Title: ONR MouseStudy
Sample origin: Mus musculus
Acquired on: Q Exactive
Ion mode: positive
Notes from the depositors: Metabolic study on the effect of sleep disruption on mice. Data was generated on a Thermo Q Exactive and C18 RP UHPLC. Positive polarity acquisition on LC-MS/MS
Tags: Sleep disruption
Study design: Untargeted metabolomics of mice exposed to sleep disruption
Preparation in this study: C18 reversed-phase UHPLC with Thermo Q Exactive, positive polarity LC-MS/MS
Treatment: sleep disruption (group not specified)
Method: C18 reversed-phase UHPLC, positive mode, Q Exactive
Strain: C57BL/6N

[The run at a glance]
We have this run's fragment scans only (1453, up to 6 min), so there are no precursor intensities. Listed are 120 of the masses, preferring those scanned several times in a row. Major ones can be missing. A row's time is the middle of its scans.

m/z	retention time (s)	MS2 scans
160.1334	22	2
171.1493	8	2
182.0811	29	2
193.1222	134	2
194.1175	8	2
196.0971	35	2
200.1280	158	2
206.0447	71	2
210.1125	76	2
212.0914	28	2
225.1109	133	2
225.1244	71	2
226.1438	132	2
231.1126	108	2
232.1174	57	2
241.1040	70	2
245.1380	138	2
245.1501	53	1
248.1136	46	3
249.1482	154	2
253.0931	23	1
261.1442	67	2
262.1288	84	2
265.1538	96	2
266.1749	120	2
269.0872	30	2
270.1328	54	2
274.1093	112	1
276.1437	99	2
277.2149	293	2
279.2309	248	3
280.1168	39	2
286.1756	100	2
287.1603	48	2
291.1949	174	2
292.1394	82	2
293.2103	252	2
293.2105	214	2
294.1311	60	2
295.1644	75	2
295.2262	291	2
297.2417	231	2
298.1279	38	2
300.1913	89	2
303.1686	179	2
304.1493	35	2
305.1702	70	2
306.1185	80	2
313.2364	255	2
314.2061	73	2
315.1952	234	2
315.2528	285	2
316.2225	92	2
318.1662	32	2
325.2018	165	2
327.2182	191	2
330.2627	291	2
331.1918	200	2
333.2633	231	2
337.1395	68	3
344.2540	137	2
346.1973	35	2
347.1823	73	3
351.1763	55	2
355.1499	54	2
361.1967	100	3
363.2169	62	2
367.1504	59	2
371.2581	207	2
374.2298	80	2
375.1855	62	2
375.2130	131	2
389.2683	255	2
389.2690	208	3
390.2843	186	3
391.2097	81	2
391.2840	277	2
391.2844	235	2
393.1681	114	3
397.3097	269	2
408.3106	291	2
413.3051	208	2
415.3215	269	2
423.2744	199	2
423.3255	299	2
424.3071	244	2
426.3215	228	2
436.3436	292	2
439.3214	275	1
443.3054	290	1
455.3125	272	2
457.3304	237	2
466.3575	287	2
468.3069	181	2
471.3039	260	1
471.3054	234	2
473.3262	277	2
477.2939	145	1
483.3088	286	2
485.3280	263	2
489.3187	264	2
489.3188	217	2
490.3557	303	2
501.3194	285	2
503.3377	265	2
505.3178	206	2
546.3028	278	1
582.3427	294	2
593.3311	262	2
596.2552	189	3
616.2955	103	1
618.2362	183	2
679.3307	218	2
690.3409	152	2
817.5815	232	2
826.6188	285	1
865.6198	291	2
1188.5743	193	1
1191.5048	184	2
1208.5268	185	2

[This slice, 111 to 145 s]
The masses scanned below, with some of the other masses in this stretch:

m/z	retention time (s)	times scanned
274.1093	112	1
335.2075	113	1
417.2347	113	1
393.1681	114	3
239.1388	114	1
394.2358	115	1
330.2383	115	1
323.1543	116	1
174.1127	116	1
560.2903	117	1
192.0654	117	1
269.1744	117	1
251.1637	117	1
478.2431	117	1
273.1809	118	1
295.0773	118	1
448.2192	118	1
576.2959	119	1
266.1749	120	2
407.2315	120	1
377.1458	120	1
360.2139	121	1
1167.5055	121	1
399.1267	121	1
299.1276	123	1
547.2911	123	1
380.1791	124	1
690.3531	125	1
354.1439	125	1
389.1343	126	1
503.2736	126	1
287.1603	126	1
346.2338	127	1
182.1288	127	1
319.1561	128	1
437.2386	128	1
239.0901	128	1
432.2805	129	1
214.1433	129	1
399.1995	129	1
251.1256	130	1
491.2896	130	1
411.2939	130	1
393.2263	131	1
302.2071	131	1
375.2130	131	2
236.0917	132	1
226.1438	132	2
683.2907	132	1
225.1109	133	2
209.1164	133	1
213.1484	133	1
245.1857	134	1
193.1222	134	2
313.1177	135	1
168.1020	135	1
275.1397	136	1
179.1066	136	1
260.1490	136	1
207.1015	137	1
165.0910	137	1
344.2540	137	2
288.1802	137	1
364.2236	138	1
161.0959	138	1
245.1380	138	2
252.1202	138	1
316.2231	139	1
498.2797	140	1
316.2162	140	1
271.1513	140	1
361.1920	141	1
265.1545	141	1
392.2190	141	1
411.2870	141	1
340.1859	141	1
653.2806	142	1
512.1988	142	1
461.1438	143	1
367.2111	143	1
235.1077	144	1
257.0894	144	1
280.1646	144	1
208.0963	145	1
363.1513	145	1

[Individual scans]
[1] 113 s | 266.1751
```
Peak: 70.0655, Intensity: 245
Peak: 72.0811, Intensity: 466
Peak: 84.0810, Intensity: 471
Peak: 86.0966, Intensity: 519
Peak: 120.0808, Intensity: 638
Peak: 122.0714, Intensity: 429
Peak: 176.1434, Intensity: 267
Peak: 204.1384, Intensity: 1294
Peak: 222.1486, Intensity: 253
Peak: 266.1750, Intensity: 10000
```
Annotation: The ion is C15H24NO3+. Confidence 0.99.
Peaks:
266.1750 C15H24NO3+ (precursor)
222.1486 C13H20NO2+
204.1384 C13H18NO+
176.1434 C12H18N+
120.0808 C8H10N+
86.0966 C5H12N+
84.0810 C5H10N+
72.0811 C4H10N+
70.0655 C4H8N+

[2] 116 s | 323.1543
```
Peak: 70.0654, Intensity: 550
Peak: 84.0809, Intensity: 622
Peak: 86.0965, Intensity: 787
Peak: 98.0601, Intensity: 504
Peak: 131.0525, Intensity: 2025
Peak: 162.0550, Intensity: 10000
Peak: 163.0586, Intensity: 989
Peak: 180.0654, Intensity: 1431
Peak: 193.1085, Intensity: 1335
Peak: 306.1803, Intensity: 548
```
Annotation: Low-mass fragments fit 86.0965 C5H12N+, 84.0809 C5H10N+, 70.0654 C4H8N+.

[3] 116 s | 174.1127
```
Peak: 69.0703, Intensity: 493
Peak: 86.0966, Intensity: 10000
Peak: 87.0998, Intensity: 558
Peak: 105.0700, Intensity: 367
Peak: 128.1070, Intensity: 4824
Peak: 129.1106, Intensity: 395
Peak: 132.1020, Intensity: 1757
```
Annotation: Neutral formula C8H15NO3 ([M+H]+); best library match N-acetyl-l-leucine, SMILES CC(=O)NC(CC(C)C)C(=O)O. Could also be N-Acetyl-D-allo-isoleucine (CCC(C)C(NC(C)=O)C(=O)O).
Peaks:
132.1020 C6H14NO2+
128.1070 C7H14NO+
86.0966 C5H12N+

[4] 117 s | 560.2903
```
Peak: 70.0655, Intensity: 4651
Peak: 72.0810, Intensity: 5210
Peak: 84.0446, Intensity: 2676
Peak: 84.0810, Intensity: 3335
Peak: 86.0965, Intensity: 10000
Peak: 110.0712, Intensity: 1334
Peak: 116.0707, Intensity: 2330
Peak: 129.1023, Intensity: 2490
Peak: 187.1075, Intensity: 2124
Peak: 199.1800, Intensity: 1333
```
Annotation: C24H42N5O10+; most likely C24H41N5O10 as [M+H]+. No structure assigned. Confidence 0.89. Class: Polypeptides. This scan alone may not settle the call.
Peaks:
199.1800 C11H23N2O+
187.1075 C8H15N2O3+
129.1023 C6H13N2O+
116.0707 C5H10NO2+
110.0712 C5H8N3+
86.0965 C5H12N+
84.0810 C5H10N+
84.0446 C4H6NO+
72.0810 C4H10N+
70.0655 C4H8N+

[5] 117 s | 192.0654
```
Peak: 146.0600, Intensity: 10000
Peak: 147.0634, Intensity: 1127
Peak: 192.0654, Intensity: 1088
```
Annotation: [M+H]+ of C10H9NO3; best candidate, uncertain: 5-hydroxyindole-3-acetic acid, O=C(O)Cc1c[nH]c2ccc(O)cc12. Confidence 0.52.
Peaks:
192.0654 C10H10NO3+ (precursor)
146.0600 C9H8NO+
Ranked candidates for C10H9NO3 [M+H]+:
5-hydroxyindole-3-acetic acid, O=C(O)Cc1c[nH]c2ccc(O)cc12: 0.52
(2-oxo-2,3-dihydro-1H-indol-3-yl)acetic acid, O=C(O)CC1C(O)=Nc2ccccc21: 0.04
not listed: 0.44

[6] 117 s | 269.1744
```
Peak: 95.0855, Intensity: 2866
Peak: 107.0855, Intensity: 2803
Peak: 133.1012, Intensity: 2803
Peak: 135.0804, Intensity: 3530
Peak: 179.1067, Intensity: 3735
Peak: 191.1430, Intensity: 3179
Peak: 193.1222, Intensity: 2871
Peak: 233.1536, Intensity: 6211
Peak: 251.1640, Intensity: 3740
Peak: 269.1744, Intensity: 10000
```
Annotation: The ion is C15H25O4+. Confidence 1.00.
Peaks:
269.1744 C15H25O4+ (precursor)
251.1640 C15H23O3+
233.1536 C15H21O2+
193.1222 C12H17O2+
191.1430 C13H19O+
179.1067 C11H15O2+
135.0804 C9H11O+
107.0855 C8H11+
95.0855 C7H11+

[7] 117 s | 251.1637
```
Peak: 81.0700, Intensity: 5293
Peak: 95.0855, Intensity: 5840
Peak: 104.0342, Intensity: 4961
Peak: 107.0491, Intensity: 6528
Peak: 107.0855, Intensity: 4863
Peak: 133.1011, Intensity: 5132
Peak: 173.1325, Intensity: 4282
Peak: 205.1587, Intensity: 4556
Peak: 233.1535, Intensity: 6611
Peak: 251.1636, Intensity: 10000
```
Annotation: Mass differences fit H2O to 233.1535, CH2O2 to 205.1587. Low-mass fragments fit 173.1325 C13H17+, 107.0855 C8H11+, 95.0855 C7H11+, 81.0700 C6H9+.

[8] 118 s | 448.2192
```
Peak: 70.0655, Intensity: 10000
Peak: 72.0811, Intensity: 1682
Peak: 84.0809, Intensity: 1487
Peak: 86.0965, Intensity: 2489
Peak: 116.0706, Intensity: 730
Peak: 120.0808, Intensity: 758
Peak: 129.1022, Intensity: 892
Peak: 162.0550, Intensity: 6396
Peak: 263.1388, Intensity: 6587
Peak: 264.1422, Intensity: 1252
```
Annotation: Best ion formula, uncertain: C21H30N5O6+. Confidence 0.56.
Peaks:
263.1388 C14H19N2O3+
162.0550 C9H8NO2+
129.1022 C6H13N2O+
120.0808 C8H10N+
116.0706 C5H10NO2+
86.0965 C5H12N+
84.0809 C5H10N+
72.0811 C4H10N+
70.0655 C4H8N+

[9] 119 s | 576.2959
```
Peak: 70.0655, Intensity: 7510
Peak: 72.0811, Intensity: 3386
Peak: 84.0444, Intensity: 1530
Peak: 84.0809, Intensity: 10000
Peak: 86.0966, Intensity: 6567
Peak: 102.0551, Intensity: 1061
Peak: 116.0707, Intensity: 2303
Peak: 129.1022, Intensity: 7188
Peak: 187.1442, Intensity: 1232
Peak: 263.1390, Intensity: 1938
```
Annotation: Low-mass fragments fit 116.0707 C5H10NO2+, 102.0551 C4H8NO2+, 86.0966 C5H12N+, 84.0809 C5H10N+, 84.0444 C4H6NO+, 72.0811 C4H10N+, 70.0655 C4H8N+.

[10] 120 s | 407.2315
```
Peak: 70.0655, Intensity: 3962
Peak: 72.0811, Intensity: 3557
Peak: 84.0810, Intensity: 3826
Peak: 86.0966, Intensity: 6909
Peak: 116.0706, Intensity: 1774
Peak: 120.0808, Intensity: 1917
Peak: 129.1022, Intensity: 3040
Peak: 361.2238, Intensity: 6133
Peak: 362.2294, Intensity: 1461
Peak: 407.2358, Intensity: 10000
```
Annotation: Low-mass fragments fit 120.0808 C8H10N+, 116.0706 C5H10NO2+, 86.0966 C5H12N+, 84.0810 C5H10N+, 72.0811 C4H10N+, 70.0655 C4H8N+.

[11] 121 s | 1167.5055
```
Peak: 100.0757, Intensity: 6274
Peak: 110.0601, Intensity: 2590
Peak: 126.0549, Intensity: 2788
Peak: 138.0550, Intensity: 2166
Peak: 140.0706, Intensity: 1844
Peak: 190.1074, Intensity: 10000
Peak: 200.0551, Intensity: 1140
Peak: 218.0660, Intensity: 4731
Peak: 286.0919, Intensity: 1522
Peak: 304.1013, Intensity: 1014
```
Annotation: No annotation.

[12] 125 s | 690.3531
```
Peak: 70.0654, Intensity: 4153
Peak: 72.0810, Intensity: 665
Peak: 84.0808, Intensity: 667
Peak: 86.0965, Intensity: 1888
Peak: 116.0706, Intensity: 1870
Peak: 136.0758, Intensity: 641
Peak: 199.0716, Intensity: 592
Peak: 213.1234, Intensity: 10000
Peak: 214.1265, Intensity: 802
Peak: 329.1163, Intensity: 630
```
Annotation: Low-mass fragments fit 116.0706 C5H10NO2+, 86.0965 C5H12N+, 84.0808 C5H10N+, 72.0810 C4H10N+, 70.0654 C4H8N+.

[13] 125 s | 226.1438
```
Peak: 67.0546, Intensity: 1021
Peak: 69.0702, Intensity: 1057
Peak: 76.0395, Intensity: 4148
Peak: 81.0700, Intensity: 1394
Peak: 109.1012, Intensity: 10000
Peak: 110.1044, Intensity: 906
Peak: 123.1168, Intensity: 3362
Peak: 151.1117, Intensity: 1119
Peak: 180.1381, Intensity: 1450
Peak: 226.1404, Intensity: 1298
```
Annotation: The ion is C12H20NO3+. Confidence 1.00.
Peaks:
180.1381 C11H18NO+
151.1117 C10H15O+
123.1168 C9H15+
109.1012 C8H13+
81.0700 C6H9+
76.0395 C2H6NO2+
69.0702 C5H9+
67.0546 C5H7+

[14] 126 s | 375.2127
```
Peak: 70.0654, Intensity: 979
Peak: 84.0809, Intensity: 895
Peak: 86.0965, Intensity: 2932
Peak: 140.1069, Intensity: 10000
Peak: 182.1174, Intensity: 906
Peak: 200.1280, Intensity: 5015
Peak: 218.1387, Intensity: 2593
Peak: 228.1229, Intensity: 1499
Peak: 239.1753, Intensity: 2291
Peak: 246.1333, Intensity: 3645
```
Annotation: Best ion formula, uncertain: C17H31N2O7+. This ion alone may not settle the call. Confidence 0.74.
Peaks:
246.1333 C11H20NO5+
239.1753 C13H23N2O2+
228.1229 C11H18NO4+
218.1387 C10H20NO4+
200.1280 C10H18NO3+
182.1174 C10H16NO2+
140.1069 C8H14NO+
86.0965 C5H12N+
84.0809 C5H10N+
70.0654 C4H8N+

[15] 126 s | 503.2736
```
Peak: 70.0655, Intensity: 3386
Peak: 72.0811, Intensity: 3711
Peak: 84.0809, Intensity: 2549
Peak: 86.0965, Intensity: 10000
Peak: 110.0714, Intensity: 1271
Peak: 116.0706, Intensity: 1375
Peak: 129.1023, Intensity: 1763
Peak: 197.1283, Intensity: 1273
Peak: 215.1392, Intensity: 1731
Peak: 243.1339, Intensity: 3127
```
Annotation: Best ion formula, uncertain: C22H39N4O9+. Confidence 0.58.
Peaks:
243.1339 C11H19N2O4+
215.1392 C10H19N2O3+
197.1283 C10H17N2O2+
129.1023 C6H13N2O+
116.0706 C5H10NO2+
110.0714 C5H8N3+
86.0965 C5H12N+
84.0809 C5H10N+
72.0811 C4H10N+
70.0655 C4H8N+
Ranked candidates for C22H38N4O9 [M+H]+:
CC(C)CC(N)C(=O)NC(CCC(=O)O)C(=O)NC(CCC(=O)O)C(=O)NC(CC(C)C)C(=O)O: 0.07
CCC(C)C(NC(=O)C(CCC(=O)O)NC(=O)C(CCC(=O)O)NC(=O)C(N)CC(C)C)C(=O)O (in silico): 0.03
not listed: 0.90

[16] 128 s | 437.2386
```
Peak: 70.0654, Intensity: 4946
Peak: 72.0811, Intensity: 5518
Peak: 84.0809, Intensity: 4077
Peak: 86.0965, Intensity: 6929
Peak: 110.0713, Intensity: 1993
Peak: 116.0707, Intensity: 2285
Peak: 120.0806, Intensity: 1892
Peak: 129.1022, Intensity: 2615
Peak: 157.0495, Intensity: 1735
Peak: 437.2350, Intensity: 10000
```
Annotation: Formula candidates: C21H33N4O6+ 0.09. Low-mass fragments fit 120.0806 C8H10N+, 116.0707 C5H10NO2+, 86.0965 C5H12N+, 84.0809 C5H10N+, 72.0811 C4H10N+, 70.0654 C4H8N+.

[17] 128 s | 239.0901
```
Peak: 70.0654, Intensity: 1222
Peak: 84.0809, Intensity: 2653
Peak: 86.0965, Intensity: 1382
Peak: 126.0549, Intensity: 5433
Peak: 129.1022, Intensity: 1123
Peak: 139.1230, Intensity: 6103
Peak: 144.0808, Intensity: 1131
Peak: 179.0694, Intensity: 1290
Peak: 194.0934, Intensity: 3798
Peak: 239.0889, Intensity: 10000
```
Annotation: Mass differences fit C2H4O2 to 179.0694. Low-mass fragments fit 144.0808 C10H10N+, 86.0965 C5H12N+, 84.0809 C5H10N+, 70.0654 C4H8N+.

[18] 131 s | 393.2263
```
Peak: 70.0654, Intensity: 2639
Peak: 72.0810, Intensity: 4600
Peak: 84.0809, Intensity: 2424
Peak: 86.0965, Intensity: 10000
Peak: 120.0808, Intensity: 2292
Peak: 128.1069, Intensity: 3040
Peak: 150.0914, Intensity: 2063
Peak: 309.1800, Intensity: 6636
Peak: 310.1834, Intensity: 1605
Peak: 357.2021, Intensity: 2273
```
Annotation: C17H33N2O8+; most likely C17H32N2O8 as [M+H]+. No structure assigned. Confidence 0.77. Class: Carboxylic acids and derivatives.
Peaks:
357.2021 C17H29N2O6+
309.1800 C16H25N2O4+
150.0914 C9H12NO+
128.1069 C7H14NO+
120.0808 C8H10N+
86.0965 C5H12N+
84.0809 C5H10N+
72.0810 C4H10N+
70.0654 C4H8N+

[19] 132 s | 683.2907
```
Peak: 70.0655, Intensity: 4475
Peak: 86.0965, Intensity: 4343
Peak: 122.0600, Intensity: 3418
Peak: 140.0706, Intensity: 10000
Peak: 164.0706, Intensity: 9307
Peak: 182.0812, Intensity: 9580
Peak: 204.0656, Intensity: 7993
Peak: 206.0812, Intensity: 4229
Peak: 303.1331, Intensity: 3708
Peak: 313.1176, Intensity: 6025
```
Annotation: Low-mass fragments fit 86.0965 C5H12N+, 70.0655 C4H8N+.

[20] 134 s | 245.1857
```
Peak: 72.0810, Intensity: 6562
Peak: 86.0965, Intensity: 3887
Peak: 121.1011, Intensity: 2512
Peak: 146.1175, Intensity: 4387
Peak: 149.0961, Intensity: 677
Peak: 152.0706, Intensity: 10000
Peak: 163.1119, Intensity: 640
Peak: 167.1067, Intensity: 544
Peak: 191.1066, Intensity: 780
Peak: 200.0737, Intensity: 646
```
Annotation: C12H25N2O3+; most likely C12H24N2O3 as [M+H]+. No structure assigned. Confidence 0.99. Class: Carboxylic acids and derivatives.
Peaks:
167.1067 C10H15O2+
163.1119 C11H15O+
149.0961 C10H13O+
146.1175 C7H16NO2+
86.0965 C5H12N+
72.0810 C4H10N+
Ranked candidates for C12H24N2O3 [M+H]+:
COC(=O)C(CC(C)C)NC(=O)C(N)C(C)C: 0.11
not listed: 0.89

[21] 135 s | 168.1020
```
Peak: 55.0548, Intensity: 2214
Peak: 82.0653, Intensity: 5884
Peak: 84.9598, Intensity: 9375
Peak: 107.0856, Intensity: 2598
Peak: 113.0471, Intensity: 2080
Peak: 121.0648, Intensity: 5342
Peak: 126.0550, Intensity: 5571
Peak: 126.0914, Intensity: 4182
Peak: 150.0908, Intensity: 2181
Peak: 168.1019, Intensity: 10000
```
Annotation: The ion is C9H14NO2+. Confidence 0.92.
Peaks:
168.1019 C9H14NO2+ (precursor)
150.0908 C9H12NO+
126.0914 C7H12NO+
126.0550 C6H8NO2+
121.0648 C8H9O+
107.0856 C8H11+
82.0653 C5H8N+
55.0548 C4H7+

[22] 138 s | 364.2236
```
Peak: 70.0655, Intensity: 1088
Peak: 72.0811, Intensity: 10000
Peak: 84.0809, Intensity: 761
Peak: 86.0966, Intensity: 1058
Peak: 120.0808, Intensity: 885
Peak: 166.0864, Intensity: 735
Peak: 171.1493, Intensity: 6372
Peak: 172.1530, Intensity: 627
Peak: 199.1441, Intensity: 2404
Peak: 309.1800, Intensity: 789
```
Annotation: Tentatively Val-Phe-Val, CC(C)C(N)C(=O)NC(Cc1ccccc1)C(=O)NC(C(=O)O)C(C)C or a related isomer (C19H29N3O4, [M+H]+). This scan alone may not settle the call. Confidence 0.50.
Peaks:
309.1800 C16H25N2O4+
199.1441 C10H19N2O2+
171.1493 C9H19N2O+
166.0864 C9H12NO2+
120.0808 C8H10N+
86.0966 C5H12N+
84.0809 C5H10N+
72.0811 C4H10N+
70.0655 C4H8N+

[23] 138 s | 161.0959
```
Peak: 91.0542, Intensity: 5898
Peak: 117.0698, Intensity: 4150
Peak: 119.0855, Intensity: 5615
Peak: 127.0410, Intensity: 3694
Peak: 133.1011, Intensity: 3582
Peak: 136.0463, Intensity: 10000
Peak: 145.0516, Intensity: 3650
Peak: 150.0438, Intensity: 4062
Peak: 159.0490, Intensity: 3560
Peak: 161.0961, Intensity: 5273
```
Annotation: Mass differences fit C2H2O to 119.0855. Low-mass fragments fit 119.0855 C9H11+, 117.0698 C9H9+, 91.0542 C7H7+.

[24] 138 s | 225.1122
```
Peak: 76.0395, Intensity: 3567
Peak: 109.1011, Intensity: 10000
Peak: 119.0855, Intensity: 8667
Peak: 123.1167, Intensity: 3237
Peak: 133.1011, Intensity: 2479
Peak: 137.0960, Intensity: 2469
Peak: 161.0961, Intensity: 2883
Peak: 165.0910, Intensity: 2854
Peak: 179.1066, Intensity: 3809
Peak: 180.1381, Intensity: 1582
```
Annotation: C12H17O4+; most likely C12H16O4 as [M+H]+. No structure assigned. Confidence 0.85.
Peaks:
179.1066 C11H15O2+
165.0910 C10H13O2+
161.0961 C11H13O+
137.0960 C9H13O+
123.1167 C9H15+
119.0855 C9H11+
109.1011 C8H13+

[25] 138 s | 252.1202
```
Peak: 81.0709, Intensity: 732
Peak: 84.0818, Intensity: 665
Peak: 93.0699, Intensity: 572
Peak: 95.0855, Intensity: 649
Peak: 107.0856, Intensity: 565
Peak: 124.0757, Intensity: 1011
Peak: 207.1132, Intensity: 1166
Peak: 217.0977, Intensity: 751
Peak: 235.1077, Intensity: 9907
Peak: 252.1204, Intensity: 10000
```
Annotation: The ion is C11H19NNaO4+. This ion alone may not settle the call.

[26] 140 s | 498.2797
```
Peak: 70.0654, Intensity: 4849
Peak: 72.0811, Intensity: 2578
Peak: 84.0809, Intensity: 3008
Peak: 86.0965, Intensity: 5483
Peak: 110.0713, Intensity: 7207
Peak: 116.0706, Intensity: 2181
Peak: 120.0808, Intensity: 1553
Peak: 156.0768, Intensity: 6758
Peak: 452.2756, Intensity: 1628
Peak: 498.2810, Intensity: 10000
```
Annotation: Formula candidates: C24H40N3O8+ 0.53. If right, neutral C24H39N3O8, [M+H]+. Assuming C24H40N3O8+: fragments: 452.2756 C23H38N3O6+, 156.0768 C6H10N3O2+, 120.0808 C8H10N+, 116.0706 C5H10NO2+, 110.0713 C5H8N3+, 86.0965 C5H12N+, 84.0809 C5H10N+, 72.0811 C4H10N+, 70.0654 C4H8N+. Mass differences fit CH2O2 to 452.2756.

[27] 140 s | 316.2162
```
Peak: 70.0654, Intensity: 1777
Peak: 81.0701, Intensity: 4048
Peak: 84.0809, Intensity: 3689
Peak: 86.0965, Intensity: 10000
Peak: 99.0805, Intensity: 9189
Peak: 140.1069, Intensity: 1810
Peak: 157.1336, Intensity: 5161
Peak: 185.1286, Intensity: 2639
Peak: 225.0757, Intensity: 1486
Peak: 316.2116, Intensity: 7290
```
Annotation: Low-mass fragments fit 86.0965 C5H12N+, 84.0809 C5H10N+, 81.0701 C6H9+, 70.0654 C4H8N+.

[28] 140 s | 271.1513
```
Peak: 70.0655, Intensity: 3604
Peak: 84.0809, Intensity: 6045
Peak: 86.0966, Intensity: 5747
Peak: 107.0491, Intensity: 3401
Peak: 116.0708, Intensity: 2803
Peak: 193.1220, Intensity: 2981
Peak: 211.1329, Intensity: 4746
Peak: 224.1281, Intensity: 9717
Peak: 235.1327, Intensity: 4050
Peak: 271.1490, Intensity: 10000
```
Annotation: Best ion formula, uncertain: C17H20NO2+. What was isolated is the M+1 isotope of that ion. Confidence 0.50.

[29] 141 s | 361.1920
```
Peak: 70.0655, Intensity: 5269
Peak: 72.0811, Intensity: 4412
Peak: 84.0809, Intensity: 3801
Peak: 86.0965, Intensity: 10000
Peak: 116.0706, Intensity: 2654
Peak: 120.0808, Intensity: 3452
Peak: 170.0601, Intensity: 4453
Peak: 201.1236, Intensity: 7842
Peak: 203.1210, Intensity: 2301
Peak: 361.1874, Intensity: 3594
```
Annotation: Formula candidates: C20H26FN2O3+ 0.10. Low-mass fragments fit 120.0808 C8H10N+, 116.0706 C5H10NO2+, 86.0965 C5H12N+, 84.0809 C5H10N+, 72.0811 C4H10N+, 70.0655 C4H8N+.

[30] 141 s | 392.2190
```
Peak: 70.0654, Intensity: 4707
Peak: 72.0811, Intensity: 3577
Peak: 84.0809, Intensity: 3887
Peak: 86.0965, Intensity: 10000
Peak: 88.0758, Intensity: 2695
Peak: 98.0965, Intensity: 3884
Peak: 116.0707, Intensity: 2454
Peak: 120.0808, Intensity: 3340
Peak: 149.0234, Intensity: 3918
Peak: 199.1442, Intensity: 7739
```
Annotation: Best ion formula, uncertain: C20H30N3O5+. Confidence 0.56.
Peaks:
199.1442 C10H19N2O2+
149.0234 C8H5O3+
120.0808 C8H10N+
116.0707 C5H10NO2+
98.0965 C6H12N+
88.0758 C4H10NO+
86.0965 C5H12N+
84.0809 C5H10N+
72.0811 C4H10N+
70.0654 C4H8N+

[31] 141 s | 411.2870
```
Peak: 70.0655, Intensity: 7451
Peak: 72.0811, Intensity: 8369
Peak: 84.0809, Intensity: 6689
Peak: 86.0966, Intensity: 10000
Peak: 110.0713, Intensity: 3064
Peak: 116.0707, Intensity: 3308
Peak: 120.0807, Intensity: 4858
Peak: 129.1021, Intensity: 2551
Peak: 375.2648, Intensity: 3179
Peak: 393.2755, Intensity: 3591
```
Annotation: Best ion formula, uncertain: C22H39N2O5+. Confidence 0.50.
Peaks:
393.2755 C22H37N2O4+
375.2648 C22H35N2O3+
129.1021 C6H13N2O+
120.0807 C8H10N+
116.0707 C5H10NO2+
86.0966 C5H12N+
84.0809 C5H10N+
72.0811 C4H10N+
70.0655 C4H8N+

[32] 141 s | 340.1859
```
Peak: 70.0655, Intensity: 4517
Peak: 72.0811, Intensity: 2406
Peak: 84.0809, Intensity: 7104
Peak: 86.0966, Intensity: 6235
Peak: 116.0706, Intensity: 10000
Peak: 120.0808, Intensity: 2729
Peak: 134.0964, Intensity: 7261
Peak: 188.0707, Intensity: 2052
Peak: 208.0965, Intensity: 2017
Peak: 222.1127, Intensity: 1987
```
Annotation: Tentatively CCC(C)C(NC(=O)C1CCC(=O)N1)C(=O)N1CCCC1C(=O)O or a related isomer (C16H25N3O5, [M+H]+). This scan alone may not settle the call. Confidence 0.50.
Peaks:
222.1127 C12H16NO3+
208.0965 C11H14NO3+
134.0964 C9H12N+
120.0808 C8H10N+
116.0706 C5H10NO2+
86.0966 C5H12N+
84.0809 C5H10N+
72.0811 C4H10N+
70.0655 C4H8N+

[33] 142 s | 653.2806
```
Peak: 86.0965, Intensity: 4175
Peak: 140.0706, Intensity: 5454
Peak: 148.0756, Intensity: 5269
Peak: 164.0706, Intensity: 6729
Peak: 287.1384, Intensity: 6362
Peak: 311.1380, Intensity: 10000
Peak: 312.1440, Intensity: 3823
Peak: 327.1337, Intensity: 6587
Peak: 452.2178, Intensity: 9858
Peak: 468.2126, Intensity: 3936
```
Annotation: Best ion formula, uncertain: C33H41N4O10+. Confidence 0.54.
Peaks:
468.2126 C25H30N3O6+
452.2178 C25H30N3O5+
327.1337 C18H19N2O4+
311.1380 C18H19N2O3+
287.1384 C16H19N2O3+
164.0706 C9H10NO2+
148.0756 C9H10NO+
140.0706 C7H10NO2+
86.0965 C5H12N+

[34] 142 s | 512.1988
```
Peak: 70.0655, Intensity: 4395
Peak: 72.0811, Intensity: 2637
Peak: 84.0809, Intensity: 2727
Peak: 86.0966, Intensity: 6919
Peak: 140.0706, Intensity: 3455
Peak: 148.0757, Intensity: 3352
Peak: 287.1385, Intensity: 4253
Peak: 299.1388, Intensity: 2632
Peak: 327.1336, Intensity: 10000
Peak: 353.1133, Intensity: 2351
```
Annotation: Best ion formula, uncertain: C26H30N3O8+. This scan alone may not settle the call. Confidence 0.68.
Peaks:
353.1133 C19H17N2O5+
327.1336 C18H19N2O4+
299.1388 C17H19N2O3+
287.1385 C16H19N2O3+
148.0757 C9H10NO+
140.0706 C7H10NO2+
86.0966 C5H12N+
84.0809 C5H10N+
72.0811 C4H10N+
70.0655 C4H8N+

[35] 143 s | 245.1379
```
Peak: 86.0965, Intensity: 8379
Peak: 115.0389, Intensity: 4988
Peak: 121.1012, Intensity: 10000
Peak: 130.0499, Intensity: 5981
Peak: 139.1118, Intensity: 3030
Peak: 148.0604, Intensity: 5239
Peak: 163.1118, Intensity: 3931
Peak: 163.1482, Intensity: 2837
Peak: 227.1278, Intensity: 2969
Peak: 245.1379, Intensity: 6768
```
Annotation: Mass differences fit H2O to 227.1278. Low-mass fragments fit 115.0389 C5H7O3+, 86.0965 C5H12N+.

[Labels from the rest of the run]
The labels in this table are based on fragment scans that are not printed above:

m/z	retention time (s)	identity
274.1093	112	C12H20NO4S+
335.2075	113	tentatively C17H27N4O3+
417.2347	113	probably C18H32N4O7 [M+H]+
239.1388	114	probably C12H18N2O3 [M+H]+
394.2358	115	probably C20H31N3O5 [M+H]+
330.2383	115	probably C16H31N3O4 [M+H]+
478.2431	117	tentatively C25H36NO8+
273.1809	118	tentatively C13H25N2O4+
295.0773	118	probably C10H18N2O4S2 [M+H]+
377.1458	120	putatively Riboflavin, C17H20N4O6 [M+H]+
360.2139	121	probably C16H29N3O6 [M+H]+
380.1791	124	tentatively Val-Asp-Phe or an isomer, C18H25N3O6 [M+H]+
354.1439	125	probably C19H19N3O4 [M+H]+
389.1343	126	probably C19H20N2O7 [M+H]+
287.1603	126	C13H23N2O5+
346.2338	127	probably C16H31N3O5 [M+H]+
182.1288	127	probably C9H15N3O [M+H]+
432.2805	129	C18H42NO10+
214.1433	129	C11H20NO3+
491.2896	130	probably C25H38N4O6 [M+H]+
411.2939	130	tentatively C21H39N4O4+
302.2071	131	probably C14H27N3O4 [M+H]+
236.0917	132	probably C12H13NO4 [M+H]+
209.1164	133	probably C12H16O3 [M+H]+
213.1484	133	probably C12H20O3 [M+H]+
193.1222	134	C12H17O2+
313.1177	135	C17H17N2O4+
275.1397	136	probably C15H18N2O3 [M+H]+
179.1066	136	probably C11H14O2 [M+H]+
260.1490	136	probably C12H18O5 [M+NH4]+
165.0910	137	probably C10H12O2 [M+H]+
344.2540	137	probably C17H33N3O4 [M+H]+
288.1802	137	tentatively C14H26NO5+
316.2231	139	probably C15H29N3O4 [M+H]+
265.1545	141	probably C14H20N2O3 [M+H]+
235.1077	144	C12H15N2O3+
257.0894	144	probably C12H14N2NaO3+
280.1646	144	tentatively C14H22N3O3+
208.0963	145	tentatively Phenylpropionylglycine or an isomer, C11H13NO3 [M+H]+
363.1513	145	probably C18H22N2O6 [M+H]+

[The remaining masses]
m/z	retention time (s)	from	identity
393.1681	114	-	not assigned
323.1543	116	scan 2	not assigned
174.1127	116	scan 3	putatively N-acetyl-l-leucine or an isomer, C8H15NO3 [M+H]+
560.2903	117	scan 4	probably C24H41N5O10 [M+H]+
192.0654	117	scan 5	tentatively 5-hydroxyindole-3-acetic acid, C10H9NO3 [M+H]+
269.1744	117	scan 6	C15H25O4+
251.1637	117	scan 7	not assigned
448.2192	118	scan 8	tentatively C21H30N5O6+
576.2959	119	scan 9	not assigned
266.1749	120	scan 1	C15H24NO3+
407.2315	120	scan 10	not assigned
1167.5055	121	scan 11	not assigned
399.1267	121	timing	probably [M+Na]+ of the molecule that gives 377.1458 (putatively Riboflavin)
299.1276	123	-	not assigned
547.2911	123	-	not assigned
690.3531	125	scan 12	not assigned
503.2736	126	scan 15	tentatively C22H39N4O9+
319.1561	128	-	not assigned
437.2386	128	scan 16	not assigned
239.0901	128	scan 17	not assigned
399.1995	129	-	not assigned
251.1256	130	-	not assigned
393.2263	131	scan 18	probably C17H32N2O8 [M+H]+
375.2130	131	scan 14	tentatively C17H31N2O7+
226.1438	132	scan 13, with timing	probably [M+NH4]+ of the molecule that gives 209.1164 (C12H16O3)
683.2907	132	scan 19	not assigned
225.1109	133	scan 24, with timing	probably [M+H-H2O]+ of the molecule that gives 260.1490 (C12H18O5)
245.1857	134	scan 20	probably C12H24N2O3 [M+H]+
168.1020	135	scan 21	C9H14NO2+
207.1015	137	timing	probably [M+H-2H2O]+ of the molecule that gives 260.1490 (C12H18O5)
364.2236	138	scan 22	tentatively Val-Phe-Val or an isomer, C19H29N3O4 [M+H]+
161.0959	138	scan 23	not assigned
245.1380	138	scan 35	not assigned
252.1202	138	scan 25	probably C11H19NNaO4+
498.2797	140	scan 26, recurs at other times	not assigned (perhaps background, or a peak's tail)
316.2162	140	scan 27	not assigned
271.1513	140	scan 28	perhaps an isotope peak of C17H20NO2+
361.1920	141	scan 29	not assigned
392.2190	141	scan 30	tentatively C20H30N3O5+
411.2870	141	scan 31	tentatively C22H39N2O5+
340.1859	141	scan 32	tentatively CCC(C)C(NC(=O)C1CCC(=O)N1)C(=O)N1CCCC1C(=O)O or an isomer, C16H25N3O5 [M+H]+
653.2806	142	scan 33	tentatively C33H41N4O10+
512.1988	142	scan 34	tentatively C26H30N3O8+
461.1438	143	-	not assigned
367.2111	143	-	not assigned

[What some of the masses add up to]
- At 120 s, 2 masses probably come from one molecule, putatively Riboflavin (C17H20N4O6): 377.1458 [M+H]+ and 399.1267 [M+Na]+.
- At 133 s, 2 masses probably come from one molecule, C12H16O3: 209.1164 [M+H]+ and 226.1438 [M+NH4]+.
- At 136 s, 3 masses probably come from one molecule, C12H18O5: 260.1490 [M+NH4]+, 225.1109 [M+H-H2O]+ and 207.1015 [M+H-2H2O]+.